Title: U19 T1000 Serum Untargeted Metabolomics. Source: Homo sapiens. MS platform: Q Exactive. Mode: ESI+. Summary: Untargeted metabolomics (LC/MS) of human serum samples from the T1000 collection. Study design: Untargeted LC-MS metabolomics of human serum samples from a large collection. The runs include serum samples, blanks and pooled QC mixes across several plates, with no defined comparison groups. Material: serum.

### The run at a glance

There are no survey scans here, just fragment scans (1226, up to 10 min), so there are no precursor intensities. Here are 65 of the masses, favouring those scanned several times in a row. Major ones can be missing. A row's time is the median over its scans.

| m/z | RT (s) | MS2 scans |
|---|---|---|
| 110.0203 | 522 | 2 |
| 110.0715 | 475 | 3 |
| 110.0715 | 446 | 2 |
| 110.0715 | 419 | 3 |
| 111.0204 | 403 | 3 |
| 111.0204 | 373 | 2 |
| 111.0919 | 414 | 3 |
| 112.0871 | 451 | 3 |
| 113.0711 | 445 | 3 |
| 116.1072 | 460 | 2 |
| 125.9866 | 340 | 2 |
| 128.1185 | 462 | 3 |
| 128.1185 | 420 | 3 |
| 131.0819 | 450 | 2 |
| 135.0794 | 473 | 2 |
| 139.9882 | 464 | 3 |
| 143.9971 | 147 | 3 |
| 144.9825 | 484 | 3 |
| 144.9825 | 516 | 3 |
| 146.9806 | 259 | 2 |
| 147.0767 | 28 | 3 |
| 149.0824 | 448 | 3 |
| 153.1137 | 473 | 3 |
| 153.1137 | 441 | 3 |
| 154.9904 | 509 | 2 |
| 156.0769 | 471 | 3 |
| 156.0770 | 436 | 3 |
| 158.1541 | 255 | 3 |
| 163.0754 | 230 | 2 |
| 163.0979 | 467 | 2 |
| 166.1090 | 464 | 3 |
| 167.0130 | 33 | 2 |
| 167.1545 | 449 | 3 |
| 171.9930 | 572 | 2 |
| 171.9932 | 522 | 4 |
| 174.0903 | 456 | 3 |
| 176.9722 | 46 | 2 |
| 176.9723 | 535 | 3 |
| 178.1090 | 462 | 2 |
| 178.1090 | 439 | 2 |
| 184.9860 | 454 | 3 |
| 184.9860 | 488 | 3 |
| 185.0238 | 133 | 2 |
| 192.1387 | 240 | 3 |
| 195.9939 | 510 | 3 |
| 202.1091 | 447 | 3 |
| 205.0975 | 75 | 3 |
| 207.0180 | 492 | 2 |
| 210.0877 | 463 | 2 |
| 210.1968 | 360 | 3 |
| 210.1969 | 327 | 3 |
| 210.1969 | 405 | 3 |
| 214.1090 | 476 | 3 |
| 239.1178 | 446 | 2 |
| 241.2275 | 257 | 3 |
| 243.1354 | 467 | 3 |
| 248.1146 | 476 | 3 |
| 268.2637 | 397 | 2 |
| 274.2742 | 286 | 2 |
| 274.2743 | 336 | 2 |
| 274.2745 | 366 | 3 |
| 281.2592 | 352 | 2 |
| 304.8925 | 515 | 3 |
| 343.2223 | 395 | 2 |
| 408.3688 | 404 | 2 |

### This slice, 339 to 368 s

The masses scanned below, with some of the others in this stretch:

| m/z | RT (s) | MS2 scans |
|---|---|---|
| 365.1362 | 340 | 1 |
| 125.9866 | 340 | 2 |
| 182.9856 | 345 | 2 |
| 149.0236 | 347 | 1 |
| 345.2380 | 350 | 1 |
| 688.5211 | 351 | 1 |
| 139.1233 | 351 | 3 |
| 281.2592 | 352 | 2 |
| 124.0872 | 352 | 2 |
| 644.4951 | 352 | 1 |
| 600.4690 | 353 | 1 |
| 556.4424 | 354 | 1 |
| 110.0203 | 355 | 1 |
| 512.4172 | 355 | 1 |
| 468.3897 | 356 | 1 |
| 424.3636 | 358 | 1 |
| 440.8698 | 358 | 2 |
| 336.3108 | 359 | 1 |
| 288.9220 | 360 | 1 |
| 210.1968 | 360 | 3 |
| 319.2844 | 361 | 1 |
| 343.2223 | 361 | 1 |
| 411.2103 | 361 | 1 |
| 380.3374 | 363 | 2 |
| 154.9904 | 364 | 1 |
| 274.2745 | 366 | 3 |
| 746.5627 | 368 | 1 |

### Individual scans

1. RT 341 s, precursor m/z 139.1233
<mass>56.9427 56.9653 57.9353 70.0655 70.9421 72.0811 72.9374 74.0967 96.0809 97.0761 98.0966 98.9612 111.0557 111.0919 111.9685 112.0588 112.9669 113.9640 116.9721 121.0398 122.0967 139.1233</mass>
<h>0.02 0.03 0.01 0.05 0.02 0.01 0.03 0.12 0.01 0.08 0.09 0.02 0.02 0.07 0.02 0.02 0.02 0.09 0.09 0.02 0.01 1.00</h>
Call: Ion formula probably C8H15N2+. This spectrum alone may not be enough to confirm it. Confidence 0.78.

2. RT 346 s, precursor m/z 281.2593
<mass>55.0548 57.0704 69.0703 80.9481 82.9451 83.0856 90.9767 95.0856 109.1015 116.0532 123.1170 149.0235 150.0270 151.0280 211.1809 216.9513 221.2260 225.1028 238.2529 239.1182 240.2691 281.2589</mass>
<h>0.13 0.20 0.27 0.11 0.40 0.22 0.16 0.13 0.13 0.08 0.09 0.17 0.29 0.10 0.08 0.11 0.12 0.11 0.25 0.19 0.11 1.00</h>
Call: Ion formula probably C17H33N2O+. A better scan would help confirm this.

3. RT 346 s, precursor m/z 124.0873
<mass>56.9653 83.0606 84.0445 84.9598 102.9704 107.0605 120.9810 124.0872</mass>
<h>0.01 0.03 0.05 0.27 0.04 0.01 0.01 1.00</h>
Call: Ion formula probably C6H10N3+. Possibly formed in the source.

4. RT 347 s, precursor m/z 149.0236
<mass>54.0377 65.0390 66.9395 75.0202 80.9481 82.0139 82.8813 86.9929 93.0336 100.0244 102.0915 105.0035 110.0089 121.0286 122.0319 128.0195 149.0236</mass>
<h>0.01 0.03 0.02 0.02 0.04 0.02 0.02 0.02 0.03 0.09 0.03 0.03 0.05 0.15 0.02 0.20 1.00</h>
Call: The ion is C8H5O3+.

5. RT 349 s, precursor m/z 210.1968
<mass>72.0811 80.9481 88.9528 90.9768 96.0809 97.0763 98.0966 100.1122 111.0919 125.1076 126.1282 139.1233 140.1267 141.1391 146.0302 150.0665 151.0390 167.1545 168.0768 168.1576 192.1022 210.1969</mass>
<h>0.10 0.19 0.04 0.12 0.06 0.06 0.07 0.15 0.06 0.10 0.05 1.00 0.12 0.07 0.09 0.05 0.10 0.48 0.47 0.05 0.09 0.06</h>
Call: Ion formula probably C12H24N3+. Confidence 0.58.

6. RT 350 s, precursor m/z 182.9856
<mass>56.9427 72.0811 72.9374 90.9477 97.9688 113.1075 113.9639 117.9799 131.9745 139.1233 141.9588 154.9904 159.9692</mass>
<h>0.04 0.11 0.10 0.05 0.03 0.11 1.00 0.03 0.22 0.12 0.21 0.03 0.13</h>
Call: Likely inorganic or metal-containing ion. Confidence 0.80.

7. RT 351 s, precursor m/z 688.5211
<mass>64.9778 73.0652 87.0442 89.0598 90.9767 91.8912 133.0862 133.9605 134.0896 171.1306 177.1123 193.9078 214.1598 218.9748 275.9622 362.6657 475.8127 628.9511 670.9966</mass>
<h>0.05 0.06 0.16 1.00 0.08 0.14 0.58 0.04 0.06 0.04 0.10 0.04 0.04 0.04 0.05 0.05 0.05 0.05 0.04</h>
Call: Tentatively CCCCCCCCCCCCOCCOCCOCCOCCOCCOCCOCCOCCOCCOCCOCCO or a related isomer (C34H70O12, [M+NH4]+). Confidence 0.64. Likely class: Organooxygen compounds.

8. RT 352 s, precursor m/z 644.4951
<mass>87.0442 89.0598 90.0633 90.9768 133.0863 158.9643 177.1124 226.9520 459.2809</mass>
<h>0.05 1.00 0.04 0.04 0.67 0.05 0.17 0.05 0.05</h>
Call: Ion C32H70NO11+, likely [M+NH4]+ of C32H66O11; structure open. Confidence 0.87. Likely class: Organooxygen compounds.
Ranked candidates for C32H66O11 [M+NH4]+:
CCCCCCCCCCCCOCCOCCOCCOCCOCCOCCOCCOCCOCCOCCO: 37%
CC(C)CC(C)CC(CC(C)C)OCCOCCOCCOCCOCCOCCOCCOCCOCCOCCO: 6%
CCCCCCCCCCC(C)OCCOCCOCCOCCOCCOCCOCCOCCOCCOCCO (in silico): 4%
something else: 53%

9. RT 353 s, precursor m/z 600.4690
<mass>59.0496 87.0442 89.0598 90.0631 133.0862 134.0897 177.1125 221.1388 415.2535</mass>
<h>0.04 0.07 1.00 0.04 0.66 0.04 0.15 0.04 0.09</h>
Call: [M+NH4]+ of C30H62O10; probably Polidocanol, CCCCCCCCCCCCOCCOCCOCCOCCOCCOCCOCCOCCOCCO or a near isomer. Confidence 0.86. Likely class: Organooxygen compounds.

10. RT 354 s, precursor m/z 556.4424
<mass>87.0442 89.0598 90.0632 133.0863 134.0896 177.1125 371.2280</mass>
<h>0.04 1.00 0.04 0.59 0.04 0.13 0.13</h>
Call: [M+NH4]+ of C28H58O9; probably Octaethylene glycol monododecyl ether, CCCCCCCCCCCCOCCOCCOCCOCCOCCOCCOCCOCCO or a near isomer. Confidence 0.74.

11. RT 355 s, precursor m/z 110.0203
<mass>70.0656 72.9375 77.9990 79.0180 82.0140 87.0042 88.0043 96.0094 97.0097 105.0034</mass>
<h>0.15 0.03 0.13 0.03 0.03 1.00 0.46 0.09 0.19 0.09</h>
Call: Likely inorganic or metal-containing ion. Confidence 0.91.

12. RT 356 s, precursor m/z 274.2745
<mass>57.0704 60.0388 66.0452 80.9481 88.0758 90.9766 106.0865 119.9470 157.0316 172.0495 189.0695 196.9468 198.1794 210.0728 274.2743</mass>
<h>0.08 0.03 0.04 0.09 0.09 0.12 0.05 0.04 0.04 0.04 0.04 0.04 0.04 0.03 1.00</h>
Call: The ion is C16H36NO2+.

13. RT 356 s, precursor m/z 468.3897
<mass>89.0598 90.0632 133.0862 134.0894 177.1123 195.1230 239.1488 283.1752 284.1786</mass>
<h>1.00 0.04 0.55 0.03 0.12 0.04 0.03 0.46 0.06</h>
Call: Ion C24H54NO7+, likely [M+NH4]+ of C24H50O7; structure open. Confidence 0.84. Likely class: Organooxygen compounds.
Ranked candidates for C24H50O7 [M+NH4]+:
Hexaethylene glycol monododecyl ether, CCCCCCCCCCCCOCCOCCOCCOCCOCCOCCO: 38%
CCCCCCCCCCC(C)OCCOCCOCCOCCOCCOCCO (in silico): 5%
something else: 57%

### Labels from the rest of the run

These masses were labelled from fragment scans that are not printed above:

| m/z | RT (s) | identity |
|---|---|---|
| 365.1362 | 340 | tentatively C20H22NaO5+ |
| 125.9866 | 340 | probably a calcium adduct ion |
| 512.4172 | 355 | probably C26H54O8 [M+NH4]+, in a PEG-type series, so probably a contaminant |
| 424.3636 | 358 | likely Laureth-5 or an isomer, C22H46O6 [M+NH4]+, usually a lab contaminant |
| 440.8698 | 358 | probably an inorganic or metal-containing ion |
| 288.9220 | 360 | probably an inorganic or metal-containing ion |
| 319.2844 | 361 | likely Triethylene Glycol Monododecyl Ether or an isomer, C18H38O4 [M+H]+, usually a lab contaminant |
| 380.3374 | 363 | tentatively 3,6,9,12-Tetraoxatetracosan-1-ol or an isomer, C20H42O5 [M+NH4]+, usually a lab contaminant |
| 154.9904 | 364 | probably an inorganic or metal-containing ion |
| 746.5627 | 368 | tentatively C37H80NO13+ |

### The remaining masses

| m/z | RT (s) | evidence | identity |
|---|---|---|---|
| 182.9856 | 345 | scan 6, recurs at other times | probably an inorganic or metal-containing ion (perhaps background, or a peak's tail) |
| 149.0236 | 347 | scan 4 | probably C8H5O3+ |
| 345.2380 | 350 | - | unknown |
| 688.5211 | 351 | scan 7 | tentatively CCCCCCCCCCCCOCCOCCOCCOCCOCCOCCOCCOCCOCCOCCOCCO or an isomer, C34H70O12 [M+NH4]+, usually a lab contaminant |
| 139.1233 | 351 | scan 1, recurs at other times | tentatively C8H15N2+ (perhaps background, or a peak's tail) |
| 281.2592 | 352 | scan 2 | tentatively C17H33N2O+ |
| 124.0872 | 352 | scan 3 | tentatively C6H10N3+ |
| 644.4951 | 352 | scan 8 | probably C32H66O11 [M+NH4]+, in a PEG-type series, so probably a contaminant |
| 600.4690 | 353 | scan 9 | likely Polidocanol or an isomer, C30H62O10 [M+NH4]+, usually a lab contaminant |
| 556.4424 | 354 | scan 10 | likely Octaethylene glycol monododecyl ether or an isomer, C28H58O9 [M+NH4]+, usually a lab contaminant |
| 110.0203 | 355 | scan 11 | probably an inorganic or metal-containing ion |
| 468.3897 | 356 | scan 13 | probably C24H50O7 [M+NH4]+, in a PEG-type series, so probably a contaminant |
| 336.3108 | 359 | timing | probably [M+NH4]+ of the molecule that gives 319.2844 (likely Triethylene Glycol Monododecyl Ether or an isomer), usually a lab contaminant |
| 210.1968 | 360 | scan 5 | tentatively C12H24N3+ |
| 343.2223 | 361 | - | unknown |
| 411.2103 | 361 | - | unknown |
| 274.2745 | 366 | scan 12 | probably C16H36NO2+ |

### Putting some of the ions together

- At 361 s, 2 masses probably come from one molecule, likely Triethylene Glycol Monododecyl Ether or an isomer (C18H38O4), usually a lab contaminant: 319.2844 [M+H]+ and 336.3108 [M+NH4]+.